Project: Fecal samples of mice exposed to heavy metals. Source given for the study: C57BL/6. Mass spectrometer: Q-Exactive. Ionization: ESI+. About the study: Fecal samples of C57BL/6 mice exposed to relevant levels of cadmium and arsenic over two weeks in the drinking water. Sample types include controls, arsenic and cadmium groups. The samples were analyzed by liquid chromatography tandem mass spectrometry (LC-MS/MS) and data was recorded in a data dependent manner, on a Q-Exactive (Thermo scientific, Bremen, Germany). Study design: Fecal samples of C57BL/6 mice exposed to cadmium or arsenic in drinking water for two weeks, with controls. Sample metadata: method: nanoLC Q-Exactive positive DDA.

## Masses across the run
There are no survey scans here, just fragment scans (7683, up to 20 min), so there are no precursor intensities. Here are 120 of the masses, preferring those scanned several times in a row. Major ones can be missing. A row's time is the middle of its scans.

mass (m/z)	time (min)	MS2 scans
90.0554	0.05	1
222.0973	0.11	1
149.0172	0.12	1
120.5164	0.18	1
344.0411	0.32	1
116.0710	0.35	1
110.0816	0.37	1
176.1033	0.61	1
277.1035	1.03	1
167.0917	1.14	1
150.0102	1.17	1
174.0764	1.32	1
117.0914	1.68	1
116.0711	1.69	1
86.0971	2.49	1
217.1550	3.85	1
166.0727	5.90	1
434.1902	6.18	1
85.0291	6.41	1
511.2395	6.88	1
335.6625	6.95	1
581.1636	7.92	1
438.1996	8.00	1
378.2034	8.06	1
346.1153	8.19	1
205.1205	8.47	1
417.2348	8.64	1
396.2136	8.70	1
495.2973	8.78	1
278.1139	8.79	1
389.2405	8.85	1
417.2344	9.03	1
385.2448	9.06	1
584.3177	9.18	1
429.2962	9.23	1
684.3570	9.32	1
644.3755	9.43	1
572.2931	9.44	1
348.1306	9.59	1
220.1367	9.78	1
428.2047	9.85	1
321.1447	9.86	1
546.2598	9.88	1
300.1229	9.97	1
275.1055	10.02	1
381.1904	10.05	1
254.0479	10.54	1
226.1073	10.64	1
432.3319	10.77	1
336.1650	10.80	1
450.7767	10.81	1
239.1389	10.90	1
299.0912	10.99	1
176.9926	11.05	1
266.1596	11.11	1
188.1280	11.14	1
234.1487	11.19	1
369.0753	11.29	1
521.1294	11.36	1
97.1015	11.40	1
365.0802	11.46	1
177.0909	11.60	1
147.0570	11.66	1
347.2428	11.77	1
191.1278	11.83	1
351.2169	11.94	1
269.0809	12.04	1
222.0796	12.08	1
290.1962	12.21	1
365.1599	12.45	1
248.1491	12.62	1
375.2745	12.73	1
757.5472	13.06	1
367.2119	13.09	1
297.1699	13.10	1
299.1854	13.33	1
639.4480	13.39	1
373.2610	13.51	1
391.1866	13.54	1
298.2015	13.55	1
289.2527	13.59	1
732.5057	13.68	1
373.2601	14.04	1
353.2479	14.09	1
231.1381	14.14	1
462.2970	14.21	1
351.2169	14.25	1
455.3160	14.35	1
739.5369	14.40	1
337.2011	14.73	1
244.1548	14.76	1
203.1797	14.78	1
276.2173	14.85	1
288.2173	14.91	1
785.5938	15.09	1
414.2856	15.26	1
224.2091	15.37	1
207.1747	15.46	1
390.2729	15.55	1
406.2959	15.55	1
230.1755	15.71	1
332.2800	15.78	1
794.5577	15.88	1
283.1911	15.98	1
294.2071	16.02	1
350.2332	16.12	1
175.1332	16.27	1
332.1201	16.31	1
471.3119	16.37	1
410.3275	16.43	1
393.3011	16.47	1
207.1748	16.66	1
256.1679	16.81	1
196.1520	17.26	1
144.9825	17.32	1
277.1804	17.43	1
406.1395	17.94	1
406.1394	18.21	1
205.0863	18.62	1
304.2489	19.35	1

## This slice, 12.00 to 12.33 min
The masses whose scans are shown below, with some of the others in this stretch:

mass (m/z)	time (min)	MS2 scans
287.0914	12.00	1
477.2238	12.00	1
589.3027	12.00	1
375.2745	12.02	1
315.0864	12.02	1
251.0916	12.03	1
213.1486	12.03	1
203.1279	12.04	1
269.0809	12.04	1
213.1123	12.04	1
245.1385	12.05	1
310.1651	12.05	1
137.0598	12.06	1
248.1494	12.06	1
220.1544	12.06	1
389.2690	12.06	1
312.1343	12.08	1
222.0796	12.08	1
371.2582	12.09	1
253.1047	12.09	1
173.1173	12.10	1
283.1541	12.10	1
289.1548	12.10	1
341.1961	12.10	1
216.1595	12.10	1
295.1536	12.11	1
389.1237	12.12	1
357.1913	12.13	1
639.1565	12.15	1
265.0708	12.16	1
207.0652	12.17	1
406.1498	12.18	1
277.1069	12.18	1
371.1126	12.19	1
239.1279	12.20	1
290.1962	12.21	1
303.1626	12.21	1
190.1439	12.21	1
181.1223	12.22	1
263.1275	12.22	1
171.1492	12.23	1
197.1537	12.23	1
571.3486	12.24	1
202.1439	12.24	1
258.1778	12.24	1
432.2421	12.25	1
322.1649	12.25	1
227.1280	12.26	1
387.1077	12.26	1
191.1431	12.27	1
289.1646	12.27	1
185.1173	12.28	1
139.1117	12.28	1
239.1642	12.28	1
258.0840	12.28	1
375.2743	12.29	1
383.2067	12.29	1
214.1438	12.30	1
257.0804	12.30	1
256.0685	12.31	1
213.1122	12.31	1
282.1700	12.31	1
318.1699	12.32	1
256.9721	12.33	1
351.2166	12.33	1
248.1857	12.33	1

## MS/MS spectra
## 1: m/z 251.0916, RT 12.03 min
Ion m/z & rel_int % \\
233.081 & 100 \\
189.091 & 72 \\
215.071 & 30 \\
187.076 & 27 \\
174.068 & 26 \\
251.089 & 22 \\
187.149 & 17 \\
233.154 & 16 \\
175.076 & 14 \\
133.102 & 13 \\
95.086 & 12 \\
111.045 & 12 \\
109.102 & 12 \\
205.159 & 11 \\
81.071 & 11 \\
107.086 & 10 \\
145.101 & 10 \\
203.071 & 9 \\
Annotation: Ion C13H15O5+, likely [M+H]+ of C13H14O5; structure open. Estimated probability 0.97.
Fragment ions: 81.071: C6H9+; 95.086: C7H11+; 107.086: C8H11+; 111.045: C6H7O2+; 133.102: C10H13+; 145.101: C11H13+; 174.068: C11H10O2+•; 175.076: C11H11O2+; 187.076: C12H11O2+; 189.091: C12H13O2+; 203.071: C12H11O3+; 215.071: C13H11O3+; 233.081: C13H13O4+

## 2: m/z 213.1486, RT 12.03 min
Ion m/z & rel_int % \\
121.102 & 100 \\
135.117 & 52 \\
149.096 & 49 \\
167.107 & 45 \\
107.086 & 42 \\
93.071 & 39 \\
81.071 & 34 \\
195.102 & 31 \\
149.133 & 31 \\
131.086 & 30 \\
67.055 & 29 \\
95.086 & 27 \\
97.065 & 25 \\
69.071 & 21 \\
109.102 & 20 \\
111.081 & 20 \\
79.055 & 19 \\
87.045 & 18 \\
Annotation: Composition C12H21O3+; not identified further. Estimated probability 1.00.
Fragment ions: 67.055: C5H7+; 69.071: C5H9+; 79.055: C6H7+; 81.071: C6H9+; 87.045: C4H7O2+; 93.071: C7H9+; 95.086: C7H11+; 97.065: C6H9O+; 107.086: C8H11+; 109.102: C8H13+; 111.081: C7H11O+; 121.102: C9H13+; 131.086: C10H11+; 135.117: C10H15+; 149.096: C10H13O+; 149.133: C11H17+; 167.107: C10H15O2+

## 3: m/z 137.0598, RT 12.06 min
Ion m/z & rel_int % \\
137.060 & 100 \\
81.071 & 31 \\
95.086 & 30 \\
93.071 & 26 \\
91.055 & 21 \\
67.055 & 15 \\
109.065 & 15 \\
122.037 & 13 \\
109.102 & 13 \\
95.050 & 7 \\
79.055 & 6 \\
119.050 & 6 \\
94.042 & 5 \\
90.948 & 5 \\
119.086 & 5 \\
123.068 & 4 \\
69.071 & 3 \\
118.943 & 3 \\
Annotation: Composition C8H9O2+; not identified further. Possibly formed in the source. Estimated probability 1.00.
Fragment ions: 67.055: C5H7+; 79.055: C6H7+; 81.071: C6H9+; 91.055: C7H7+; 93.071: C7H9+; 94.042: C6H6O+•; 95.050: C6H7O+; 109.065: C7H9O+; 119.050: C8H7O+; 122.037: C7H6O2+•; 137.060: C8H9O2+ (precursor)

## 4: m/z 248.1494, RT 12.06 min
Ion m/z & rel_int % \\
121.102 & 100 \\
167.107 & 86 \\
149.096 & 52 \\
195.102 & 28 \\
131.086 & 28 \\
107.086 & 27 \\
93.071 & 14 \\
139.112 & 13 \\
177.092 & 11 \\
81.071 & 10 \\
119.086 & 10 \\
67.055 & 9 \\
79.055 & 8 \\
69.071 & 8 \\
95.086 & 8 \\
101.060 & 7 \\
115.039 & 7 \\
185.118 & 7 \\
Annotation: Ion C11H22NO5+, likely [M+NH4]+ of C11H18O5; structure open. Estimated probability 0.98.
Fragment ions: 67.055: C5H7+; 69.071: C5H9+; 79.055: C6H7+; 81.071: C6H9+; 93.071: C7H9+; 95.086: C7H11+; 101.060: C5H9O2+; 107.086: C8H11+; 115.039: C5H7O3+; 119.086: C9H11+; 121.102: C9H13+; 131.086: C10H11+; 139.112: C9H15O+; 149.096: C10H13O+; 167.107: C10H15O2+; 177.092: C11H13O2+; 185.118: C10H17O3+; 195.102: C11H15O3+

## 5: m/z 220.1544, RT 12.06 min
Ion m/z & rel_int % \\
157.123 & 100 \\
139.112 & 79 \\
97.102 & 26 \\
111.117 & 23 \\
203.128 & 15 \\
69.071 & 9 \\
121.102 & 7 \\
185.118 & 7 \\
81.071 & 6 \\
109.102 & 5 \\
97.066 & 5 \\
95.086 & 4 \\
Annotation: Ion C10H22NO4+, likely [M+NH4]+ of C10H18O4; structure open. Estimated probability 0.99.
Fragment ions: 69.071: C5H9+; 81.071: C6H9+; 95.086: C7H11+; 97.066: C6H9O+; 97.102: C7H13+; 109.102: C8H13+; 111.117: C8H15+; 121.102: C9H13+; 139.112: C9H15O+; 157.123: C9H17O2+; 185.118: C10H17O3+; 203.128: C10H19O4+

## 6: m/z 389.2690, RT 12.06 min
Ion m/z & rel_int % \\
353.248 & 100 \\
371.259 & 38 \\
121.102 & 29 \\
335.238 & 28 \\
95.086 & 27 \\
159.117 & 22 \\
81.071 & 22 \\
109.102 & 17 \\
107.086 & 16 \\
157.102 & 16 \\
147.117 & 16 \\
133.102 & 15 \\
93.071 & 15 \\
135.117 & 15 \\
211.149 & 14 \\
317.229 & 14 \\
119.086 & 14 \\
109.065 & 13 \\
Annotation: Composition C24H37O4+; not identified further. Estimated probability 1.00. Likely class: Steroids and steroid derivatives.
Fragment ions: 81.071: C6H9+; 93.071: C7H9+; 95.086: C7H11+; 107.086: C8H11+; 109.065: C7H9O+; 109.102: C8H13+; 119.086: C9H11+; 121.102: C9H13+; 133.102: C10H13+; 135.117: C10H15+; 147.117: C11H15+; 157.102: C12H13+; 159.117: C12H15+; 211.149: C16H19+; 317.229: C24H29+; 335.238: C24H31O+; 353.248: C24H33O2+; 371.259: C24H35O3+

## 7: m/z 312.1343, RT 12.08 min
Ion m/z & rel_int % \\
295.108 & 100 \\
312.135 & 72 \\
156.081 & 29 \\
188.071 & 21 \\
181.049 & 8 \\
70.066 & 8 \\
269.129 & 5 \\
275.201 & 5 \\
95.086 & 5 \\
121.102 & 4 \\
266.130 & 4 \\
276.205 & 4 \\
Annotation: Ion C17H18N3O3+, likely [M+H]+ of C17H17N3O3; structure open. Estimated probability 0.88.
Fragment ions: 70.066: C4H8N+; 95.086: C7H11+; 121.102: C9H13+; 156.081: C11H10N+; 188.071: C11H10NO2+; 266.130: C16H16N3O+; 269.129: C16H17N2O2+; 295.108: C17H15N2O3+; 312.135: C17H18N3O3+ (precursor)

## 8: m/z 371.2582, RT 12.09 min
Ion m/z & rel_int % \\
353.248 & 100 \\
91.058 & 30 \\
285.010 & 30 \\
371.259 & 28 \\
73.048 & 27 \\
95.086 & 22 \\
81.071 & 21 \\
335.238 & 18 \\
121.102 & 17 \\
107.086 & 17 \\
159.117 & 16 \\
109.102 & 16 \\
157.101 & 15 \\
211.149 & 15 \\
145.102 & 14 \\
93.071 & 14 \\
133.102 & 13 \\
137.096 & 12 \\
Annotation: Composition C24H35O3+; not identified further. Estimated probability 1.00.
Fragment ions: 81.071: C6H9+; 93.071: C7H9+; 95.086: C7H11+; 107.086: C8H11+; 109.102: C8H13+; 121.102: C9H13+; 133.102: C10H13+; 137.096: C9H13O+; 145.102: C11H13+; 157.101: C12H13+; 159.117: C12H15+; 211.149: C16H19+; 335.238: C24H31O+; 353.248: C24H33O2+; 371.259: C24H35O3+ (precursor)

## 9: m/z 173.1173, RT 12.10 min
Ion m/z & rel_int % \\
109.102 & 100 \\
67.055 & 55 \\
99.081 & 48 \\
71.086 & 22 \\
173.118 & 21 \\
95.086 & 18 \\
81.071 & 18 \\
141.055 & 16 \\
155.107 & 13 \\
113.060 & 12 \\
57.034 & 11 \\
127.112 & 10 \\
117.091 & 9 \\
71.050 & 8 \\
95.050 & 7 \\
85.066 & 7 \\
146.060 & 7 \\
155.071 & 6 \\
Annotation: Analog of FA 9:2; mass difference +18.0106, +H2O. That gives C9H17O3+. Most simply water added: a hydrated form, or a less dehydrated ion of the same compound, position undetermined. Treat the relationship as a lead only.
Fragment ions: 57.034: C3H5O+; 67.055: C5H7+; 71.050: C4H7O+; 81.071: C6H9+; 85.066: C5H9O+; 95.050: C6H7O+; 95.086: C7H11+; 99.081: C6H11O+; 109.102: C8H13+; 113.060: C6H9O2+; 117.091: C6H13O2+; 127.112: C8H15O+; 155.107: C9H15O2+; 173.118: C9H17O3+ (precursor)

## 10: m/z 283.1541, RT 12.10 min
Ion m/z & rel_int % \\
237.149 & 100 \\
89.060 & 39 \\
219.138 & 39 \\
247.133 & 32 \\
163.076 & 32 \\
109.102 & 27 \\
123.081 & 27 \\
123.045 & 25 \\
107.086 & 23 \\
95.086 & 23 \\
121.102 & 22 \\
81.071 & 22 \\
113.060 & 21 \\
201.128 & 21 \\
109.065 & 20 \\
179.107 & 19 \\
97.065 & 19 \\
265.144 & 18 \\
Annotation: Ion C15H23O5+, likely [M+H]+ of C15H22O5; structure open. Estimated probability 0.99.
Possible structures for C15H22O5 [M+H]+ (probability): CCC1C(=O)OC2OC3(C)CCC4CCCC1C42OO3 (8%); artemisinin, CC1CCC2C(C)C(=O)OC3OC4(C)CCC1C32OO4 (6%); CC1CCC2C(C)C(=O)OC3OC4CC1C32OC4(C)O (3%); other (83%)
Fragment ions: 81.071: C6H9+; 89.060: C4H9O2+; 95.086: C7H11+; 97.065: C6H9O+; 107.086: C8H11+; 109.065: C7H9O+; 109.102: C8H13+; 113.060: C6H9O2+; 121.102: C9H13+; 123.045: C7H7O2+; 123.081: C8H11O+; 163.076: C10H11O2+; 179.107: C11H15O2+; 201.128: C14H17O+; 219.138: C14H19O2+; 237.149: C14H21O3+; 247.133: C15H19O3+; 265.144: C15H21O4+

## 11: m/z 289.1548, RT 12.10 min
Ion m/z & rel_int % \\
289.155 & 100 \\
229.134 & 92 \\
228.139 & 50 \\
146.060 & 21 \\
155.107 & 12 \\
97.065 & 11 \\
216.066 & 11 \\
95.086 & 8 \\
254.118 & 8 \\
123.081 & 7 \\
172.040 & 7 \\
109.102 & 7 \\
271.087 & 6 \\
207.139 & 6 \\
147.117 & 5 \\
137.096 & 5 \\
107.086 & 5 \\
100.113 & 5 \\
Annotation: Ion C16H21N2O3+, likely [M+H]+ of C16H20N2O3; structure open. Estimated probability 0.80.
Fragment ions: 95.086: C7H11+; 97.065: C6H9O+; 100.113: C6H14N+; 107.086: C8H11+; 109.102: C8H13+; 123.081: C8H11O+; 137.096: C9H13O+; 146.060: C9H8NO+; 147.117: C11H15+; 155.107: C9H15O2+; 172.040: C10H6NO2+; 207.139: C13H19O2+; 216.066: C12H10NO3+; 228.139: C15H18NO+; 229.134: C14H17N2O+; 254.118: C16H16NO2+; 289.155: C16H21N2O3+ (precursor)

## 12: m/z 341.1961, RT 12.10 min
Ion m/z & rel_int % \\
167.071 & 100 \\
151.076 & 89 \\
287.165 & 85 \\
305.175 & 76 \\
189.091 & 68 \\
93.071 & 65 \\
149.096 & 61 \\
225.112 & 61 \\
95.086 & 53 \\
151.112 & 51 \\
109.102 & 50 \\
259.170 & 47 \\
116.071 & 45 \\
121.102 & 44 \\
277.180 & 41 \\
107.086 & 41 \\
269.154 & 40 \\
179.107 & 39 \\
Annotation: Composition C18H29O6+; not identified further. Estimated probability 0.99.
Fragment ions: 93.071: C7H9+; 95.086: C7H11+; 107.086: C8H11+; 109.102: C8H13+; 121.102: C9H13+; 149.096: C10H13O+; 151.076: C9H11O2+; 151.112: C10H15O+; 167.071: C9H11O3+; 179.107: C11H15O2+; 225.112: C12H17O4+; 259.170: C17H23O2+; 269.154: C18H21O2+; 277.180: C17H25O3+; 287.165: C18H23O3+; 305.175: C18H25O4+

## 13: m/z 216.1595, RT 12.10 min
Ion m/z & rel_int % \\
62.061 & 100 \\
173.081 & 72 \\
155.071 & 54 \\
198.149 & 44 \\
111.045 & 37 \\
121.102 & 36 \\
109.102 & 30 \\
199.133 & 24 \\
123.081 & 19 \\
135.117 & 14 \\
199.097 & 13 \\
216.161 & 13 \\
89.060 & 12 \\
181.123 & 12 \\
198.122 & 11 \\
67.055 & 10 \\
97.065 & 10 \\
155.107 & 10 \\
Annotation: Composition C11H22NO3+; not identified further. Estimated probability 0.97.
Fragment ions: 62.061: C2H8NO+; 67.055: C5H7+; 97.065: C6H9O+; 109.102: C8H13+; 111.045: C6H7O2+; 121.102: C9H13+; 123.081: C8H11O+; 135.117: C10H15+; 155.107: C9H15O2+; 181.123: C11H17O2+; 198.149: C11H20NO2+; 199.133: C11H19O3+; 216.161: C11H22NO3+ (precursor)

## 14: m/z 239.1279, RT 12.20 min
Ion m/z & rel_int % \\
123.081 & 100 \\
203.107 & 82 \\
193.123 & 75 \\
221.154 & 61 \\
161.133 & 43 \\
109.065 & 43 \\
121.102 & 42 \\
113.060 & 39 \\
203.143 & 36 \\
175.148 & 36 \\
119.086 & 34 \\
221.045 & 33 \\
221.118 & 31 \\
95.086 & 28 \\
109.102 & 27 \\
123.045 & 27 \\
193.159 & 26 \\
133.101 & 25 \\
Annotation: Composition C13H19O4+; not identified further. Estimated probability 1.00.
Fragment ions: 95.086: C7H11+; 109.065: C7H9O+; 109.102: C8H13+; 113.060: C6H9O2+; 119.086: C9H11+; 121.102: C9H13+; 123.045: C7H7O2+; 123.081: C8H11O+; 133.101: C10H13+; 161.133: C12H17+; 193.123: C12H17O2+; 203.107: C13H15O2+; 221.118: C13H17O3+

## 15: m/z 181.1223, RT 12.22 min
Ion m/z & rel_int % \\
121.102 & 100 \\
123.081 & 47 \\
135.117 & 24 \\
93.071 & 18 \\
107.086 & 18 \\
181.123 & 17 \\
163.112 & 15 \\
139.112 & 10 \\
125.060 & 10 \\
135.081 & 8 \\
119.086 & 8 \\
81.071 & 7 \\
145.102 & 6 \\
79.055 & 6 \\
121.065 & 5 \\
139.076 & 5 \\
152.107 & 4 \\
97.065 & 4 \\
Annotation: Composition C11H17O2+; not identified further. Estimated probability 1.00.
Fragment ions: 79.055: C6H7+; 81.071: C6H9+; 93.071: C7H9+; 97.065: C6H9O+; 107.086: C8H11+; 119.086: C9H11+; 121.065: C8H9O+; 121.102: C9H13+; 123.081: C8H11O+; 125.060: C7H9O2+; 135.081: C9H11O+; 135.117: C10H15+; 139.076: C8H11O2+; 139.112: C9H15O+; 145.102: C11H13+; 163.112: C11H15O+; 181.123: C11H17O2+ (precursor)

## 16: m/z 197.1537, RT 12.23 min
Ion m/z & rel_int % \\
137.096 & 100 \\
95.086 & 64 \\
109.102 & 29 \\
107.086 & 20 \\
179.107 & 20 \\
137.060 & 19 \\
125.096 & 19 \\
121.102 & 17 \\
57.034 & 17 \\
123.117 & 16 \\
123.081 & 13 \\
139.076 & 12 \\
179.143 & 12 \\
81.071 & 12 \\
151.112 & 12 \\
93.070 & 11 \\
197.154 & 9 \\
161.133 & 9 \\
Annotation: Ion C12H21O2+, likely [M+H]+ of C12H20O2; structure open. Estimated probability 0.74.
Fragment ions: 57.034: C3H5O+; 81.071: C6H9+; 93.070: C7H9+; 95.086: C7H11+; 107.086: C8H11+; 109.102: C8H13+; 121.102: C9H13+; 123.081: C8H11O+; 123.117: C9H15+; 125.096: C8H13O+; 137.096: C9H13O+; 139.076: C8H11O2+; 151.112: C10H15O+; 161.133: C12H17+; 179.143: C12H19O+; 197.154: C12H21O2+ (precursor)

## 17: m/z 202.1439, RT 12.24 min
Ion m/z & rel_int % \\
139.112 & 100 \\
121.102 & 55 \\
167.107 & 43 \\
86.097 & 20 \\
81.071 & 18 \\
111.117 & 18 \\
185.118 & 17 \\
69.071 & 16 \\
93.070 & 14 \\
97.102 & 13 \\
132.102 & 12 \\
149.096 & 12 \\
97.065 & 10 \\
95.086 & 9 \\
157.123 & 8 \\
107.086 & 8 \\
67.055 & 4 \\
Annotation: Composition C10H20NO3+; not identified further. Estimated probability 1.00.
Fragment ions: 67.055: C5H7+; 69.071: C5H9+; 81.071: C6H9+; 93.070: C7H9+; 95.086: C7H11+; 97.065: C6H9O+; 97.102: C7H13+; 107.086: C8H11+; 111.117: C8H15+; 121.102: C9H13+; 139.112: C9H15O+; 149.096: C10H13O+; 157.123: C9H17O2+; 167.107: C10H15O2+; 185.118: C10H17O3+

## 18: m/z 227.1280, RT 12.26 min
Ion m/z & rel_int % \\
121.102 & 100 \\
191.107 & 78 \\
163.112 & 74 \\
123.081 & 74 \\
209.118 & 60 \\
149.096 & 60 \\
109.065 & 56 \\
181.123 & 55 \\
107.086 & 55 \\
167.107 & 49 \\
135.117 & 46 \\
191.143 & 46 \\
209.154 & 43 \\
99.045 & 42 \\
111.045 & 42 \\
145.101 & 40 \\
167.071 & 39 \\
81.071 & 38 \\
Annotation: Composition C12H19O4+; not identified further. Estimated probability 1.00.
Fragment ions: 81.071: C6H9+; 99.045: C5H7O2+; 107.086: C8H11+; 109.065: C7H9O+; 111.045: C6H7O2+; 121.102: C9H13+; 123.081: C8H11O+; 135.117: C10H15+; 145.101: C11H13+; 149.096: C10H13O+; 163.112: C11H15O+; 167.071: C9H11O3+; 167.107: C10H15O2+; 181.123: C11H17O2+; 191.107: C12H15O2+; 209.118: C12H17O3+

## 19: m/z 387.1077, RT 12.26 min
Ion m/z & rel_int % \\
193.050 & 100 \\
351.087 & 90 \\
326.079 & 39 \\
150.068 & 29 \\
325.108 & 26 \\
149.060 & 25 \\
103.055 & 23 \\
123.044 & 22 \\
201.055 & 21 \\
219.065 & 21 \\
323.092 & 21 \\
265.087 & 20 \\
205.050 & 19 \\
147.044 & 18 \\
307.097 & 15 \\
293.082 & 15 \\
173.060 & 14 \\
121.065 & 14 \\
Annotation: Ion C20H19O8+, likely [M+H]+ of C20H18O8; structure open. Estimated probability 0.96.
Possible structures for C20H18O8 [M+H]+ (probability): DCA-CC, COc1cc(C2Oc3c(OC)cc(C=CC(=O)O)cc3C2C(=O)O)ccc1O (9%); COc1cc(C=CC(=O)O)ccc1Oc1cc(C=CC(=O)O)cc(OC)c1O (4%); other (87%)
Fragment ions: 103.055: C8H7+; 121.065: C8H9O+; 123.044: C7H7O2+; 147.044: C9H7O2+; 149.060: C9H9O2+; 150.068: C9H10O2+•; 173.060: C11H9O2+; 193.050: C10H9O4+; 201.055: C12H9O3+; 205.050: C11H9O4+; 219.065: C12H11O4+; 265.087: C17H13O3+; 293.082: C18H13O4+; 307.097: C19H15O4+; 323.092: C19H15O5+; 325.108: C19H17O5+; 326.079: C18H14O6+•; 351.087: C20H15O6+

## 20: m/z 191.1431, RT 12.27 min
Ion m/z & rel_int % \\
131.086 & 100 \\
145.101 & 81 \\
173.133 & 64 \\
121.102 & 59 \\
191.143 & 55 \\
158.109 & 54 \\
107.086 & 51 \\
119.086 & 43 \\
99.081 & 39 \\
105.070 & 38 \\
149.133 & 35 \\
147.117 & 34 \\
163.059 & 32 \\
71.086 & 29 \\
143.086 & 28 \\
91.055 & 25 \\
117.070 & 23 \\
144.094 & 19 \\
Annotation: Composition C13H19O+; not identified further. Estimated probability 1.00.
Fragment ions: 71.086: C5H11+; 91.055: C7H7+; 99.081: C6H11O+; 105.070: C8H9+; 107.086: C8H11+; 117.070: C9H9+; 119.086: C9H11+; 121.102: C9H13+; 131.086: C10H11+; 143.086: C11H11+; 144.094: C11H12+•; 145.101: C11H13+; 147.117: C11H15+; 149.133: C11H17+; 158.109: C12H14+•; 173.133: C13H17+; 191.143: C13H19O+ (precursor)

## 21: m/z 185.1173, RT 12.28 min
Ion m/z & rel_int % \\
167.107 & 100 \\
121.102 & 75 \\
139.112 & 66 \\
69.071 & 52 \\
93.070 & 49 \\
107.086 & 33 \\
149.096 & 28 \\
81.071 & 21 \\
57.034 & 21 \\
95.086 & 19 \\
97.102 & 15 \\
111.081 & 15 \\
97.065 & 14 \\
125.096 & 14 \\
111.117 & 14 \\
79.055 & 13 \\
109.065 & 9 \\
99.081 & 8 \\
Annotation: Composition C10H17O3+; not identified further. Estimated probability 0.99.
Fragment ions: 57.034: C3H5O+; 69.071: C5H9+; 79.055: C6H7+; 81.071: C6H9+; 93.070: C7H9+; 95.086: C7H11+; 97.065: C6H9O+; 97.102: C7H13+; 99.081: C6H11O+; 107.086: C8H11+; 109.065: C7H9O+; 111.081: C7H11O+; 111.117: C8H15+; 121.102: C9H13+; 125.096: C8H13O+; 139.112: C9H15O+; 149.096: C10H13O+; 167.107: C10H15O2+

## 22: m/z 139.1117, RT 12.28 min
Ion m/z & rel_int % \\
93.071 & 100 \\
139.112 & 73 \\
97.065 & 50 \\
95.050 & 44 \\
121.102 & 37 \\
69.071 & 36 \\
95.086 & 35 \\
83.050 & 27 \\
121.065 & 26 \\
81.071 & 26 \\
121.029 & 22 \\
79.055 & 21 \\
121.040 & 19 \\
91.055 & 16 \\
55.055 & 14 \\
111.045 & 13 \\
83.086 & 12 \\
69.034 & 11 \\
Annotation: Composition C9H15O+; not identified further. Estimated probability 1.00.
Fragment ions: 55.055: C4H7+; 69.034: C4H5O+; 69.071: C5H9+; 79.055: C6H7+; 81.071: C6H9+; 83.050: C5H7O+; 83.086: C6H11+; 91.055: C7H7+; 93.071: C7H9+; 95.050: C6H7O+; 95.086: C7H11+; 97.065: C6H9O+; 121.102: C9H13+; 139.112: C9H15O+ (precursor)

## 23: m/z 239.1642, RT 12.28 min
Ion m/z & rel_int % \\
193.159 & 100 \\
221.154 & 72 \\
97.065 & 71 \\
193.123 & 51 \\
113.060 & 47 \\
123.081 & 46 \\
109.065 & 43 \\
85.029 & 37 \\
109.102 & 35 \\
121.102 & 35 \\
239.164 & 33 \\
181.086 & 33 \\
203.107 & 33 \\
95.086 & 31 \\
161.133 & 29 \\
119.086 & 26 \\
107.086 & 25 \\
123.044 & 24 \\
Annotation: Composition C14H23O3+; not identified further. Estimated probability 1.00.
Fragment ions: 85.029: C4H5O2+; 95.086: C7H11+; 97.065: C6H9O+; 107.086: C8H11+; 109.065: C7H9O+; 109.102: C8H13+; 113.060: C6H9O2+; 119.086: C9H11+; 121.102: C9H13+; 123.044: C7H7O2+; 123.081: C8H11O+; 161.133: C12H17+; 181.086: C10H13O3+; 193.123: C12H17O2+; 193.159: C13H21O+; 221.154: C14H21O2+; 239.164: C14H23O3+ (precursor)

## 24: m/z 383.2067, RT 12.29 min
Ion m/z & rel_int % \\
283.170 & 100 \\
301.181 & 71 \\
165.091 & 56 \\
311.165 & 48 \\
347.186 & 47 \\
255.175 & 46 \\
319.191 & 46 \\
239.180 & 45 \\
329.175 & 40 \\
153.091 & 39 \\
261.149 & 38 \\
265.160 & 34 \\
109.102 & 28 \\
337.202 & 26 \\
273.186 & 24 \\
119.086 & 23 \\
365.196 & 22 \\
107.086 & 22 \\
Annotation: Ion C20H31O7+, likely [M+H]+ of C20H30O7; structure open. Estimated probability 0.87.
Fragment ions: 107.086: C8H11+; 109.102: C8H13+; 119.086: C9H11+; 153.091: C9H13O2+; 165.091: C10H13O2+; 239.180: C18H23+; 255.175: C18H23O+; 261.149: C16H21O3+; 265.160: C19H21O+; 273.186: C18H25O2+; 283.170: C19H23O2+; 301.181: C19H25O3+; 311.165: C20H23O3+; 319.191: C19H27O4+; 329.175: C20H25O4+; 337.202: C19H29O5+; 347.186: C20H27O5+; 365.196: C20H29O6+

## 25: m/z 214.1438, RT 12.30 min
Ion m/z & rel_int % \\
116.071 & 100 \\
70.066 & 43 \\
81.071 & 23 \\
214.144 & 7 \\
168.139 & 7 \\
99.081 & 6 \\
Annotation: Ion C11H20NO3+, likely [M+H]+ of C11H19NO3; structure open. Estimated probability 0.98. Likely class: Carboxylic acids and derivatives.
Possible structures for C11H19NO3 [M+H]+ (probability): 1-(4-methylpentanoyl)pyrrolidine-2-carboxylic acid, CC(C)CCC(=O)N1CCCC1C(=O)O (in silico) (11%); 1-hexanoylpyrrolidine-2-carboxylic acid, CCCCCC(=O)N1CCCC1C(=O)O (8%); other (81%)
Fragment ions: 70.066: C4H8N+; 81.071: C6H9+; 99.081: C6H11O+; 116.071: C5H10NO2+; 168.139: C10H18NO+; 214.144: C11H20NO3+ (precursor)

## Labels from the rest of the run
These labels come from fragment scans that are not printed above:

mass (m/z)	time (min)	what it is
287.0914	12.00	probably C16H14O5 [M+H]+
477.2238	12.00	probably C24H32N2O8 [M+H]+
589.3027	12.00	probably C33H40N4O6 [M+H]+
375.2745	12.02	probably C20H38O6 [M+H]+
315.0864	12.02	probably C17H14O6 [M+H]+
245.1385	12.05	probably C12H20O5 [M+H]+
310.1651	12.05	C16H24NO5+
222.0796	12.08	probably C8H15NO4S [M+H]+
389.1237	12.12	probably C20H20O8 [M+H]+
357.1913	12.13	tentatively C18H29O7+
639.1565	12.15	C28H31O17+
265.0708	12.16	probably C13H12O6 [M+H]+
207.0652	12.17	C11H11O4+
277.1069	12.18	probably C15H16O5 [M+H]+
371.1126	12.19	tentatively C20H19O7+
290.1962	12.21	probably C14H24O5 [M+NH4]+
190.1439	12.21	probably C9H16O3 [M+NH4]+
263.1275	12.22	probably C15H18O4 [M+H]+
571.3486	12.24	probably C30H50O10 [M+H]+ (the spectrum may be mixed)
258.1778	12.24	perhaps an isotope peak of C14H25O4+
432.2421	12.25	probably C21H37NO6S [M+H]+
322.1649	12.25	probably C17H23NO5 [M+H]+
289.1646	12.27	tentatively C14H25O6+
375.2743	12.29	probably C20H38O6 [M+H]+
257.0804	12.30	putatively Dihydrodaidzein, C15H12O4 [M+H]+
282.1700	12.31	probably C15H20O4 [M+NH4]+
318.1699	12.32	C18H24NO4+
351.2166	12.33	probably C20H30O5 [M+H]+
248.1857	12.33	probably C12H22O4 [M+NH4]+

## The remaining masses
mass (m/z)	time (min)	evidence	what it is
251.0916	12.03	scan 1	probably C13H14O5 [M+H]+
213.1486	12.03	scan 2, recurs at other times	C12H21O3+ (perhaps background, or a peak's tail)
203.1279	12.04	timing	probably [M+H]+ of the molecule that gives 220.1544 (C10H18O4)
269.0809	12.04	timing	probably [M+H-H2O]+ of the molecule that gives 287.0914 (C16H14O5)
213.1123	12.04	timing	probably [M+H-H2O]+ of the molecule that gives 248.1494 (C11H18O5)
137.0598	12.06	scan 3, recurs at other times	C8H9O2+ (perhaps background, or a peak's tail)
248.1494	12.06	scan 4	probably C11H18O5 [M+NH4]+
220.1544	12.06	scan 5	probably C10H18O4 [M+NH4]+
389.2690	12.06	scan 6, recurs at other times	C24H37O4+ (perhaps background, or a peak's tail)
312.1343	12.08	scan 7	probably C17H17N3O3 [M+H]+
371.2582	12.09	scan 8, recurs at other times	C24H35O3+ (perhaps background, or a peak's tail)
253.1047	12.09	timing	probably [M+Na]+ of the molecule that gives 248.1494 (C11H18O5)
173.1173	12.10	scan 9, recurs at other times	C9H17O3+ (perhaps background, or a peak's tail)
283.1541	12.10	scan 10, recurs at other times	probably C15H22O5 [M+H]+ (perhaps background, or a peak's tail)
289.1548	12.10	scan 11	probably C16H20N2O3 [M+H]+
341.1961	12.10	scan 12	C18H29O6+
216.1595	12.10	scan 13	C11H22NO3+
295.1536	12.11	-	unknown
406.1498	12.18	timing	probably [M+NH4]+ of the molecule that gives 389.1237 (C20H20O8)
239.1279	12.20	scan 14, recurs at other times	C13H19O4+ (perhaps background, or a peak's tail)
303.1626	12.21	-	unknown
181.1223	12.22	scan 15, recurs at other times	C11H17O2+ (perhaps background, or a peak's tail)
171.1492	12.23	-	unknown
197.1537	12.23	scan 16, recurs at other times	probably C12H20O2 [M+H]+ (perhaps background, or a peak's tail)
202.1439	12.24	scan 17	C10H20NO3+
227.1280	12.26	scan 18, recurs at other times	C12H19O4+ (perhaps background, or a peak's tail)
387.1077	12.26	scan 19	probably C20H18O8 [M+H]+
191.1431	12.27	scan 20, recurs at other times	C13H19O+ (perhaps background, or a peak's tail)
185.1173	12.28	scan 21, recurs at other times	C10H17O3+ (perhaps background, or a peak's tail)
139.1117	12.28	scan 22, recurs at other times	C9H15O+ (perhaps background, or a peak's tail)
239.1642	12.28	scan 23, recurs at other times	C14H23O3+ (perhaps background, or a peak's tail)
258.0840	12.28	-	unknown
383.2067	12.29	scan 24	probably C20H30O7 [M+H]+
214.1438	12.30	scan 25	probably C11H19NO3 [M+H]+
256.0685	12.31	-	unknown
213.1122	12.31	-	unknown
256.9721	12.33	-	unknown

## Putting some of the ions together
- At 12.00 min, 2 masses probably come from one molecule, C16H14O5: 287.0914 [M+H]+ and 269.0809 [M+H-H2O]+.
- At 12.06 min, 3 masses probably come from one molecule, C11H18O5: 248.1494 [M+NH4]+, 253.1047 [M+Na]+ and 213.1123 [M+H-H2O]+.
- At 12.06 min, 2 masses probably come from one molecule, C10H18O4: 220.1544 [M+NH4]+ and 203.1279 [M+H]+.
- At 12.12 min, 2 masses probably come from one molecule, C20H20O8: 389.1237 [M+H]+ and 406.1498 [M+NH4]+.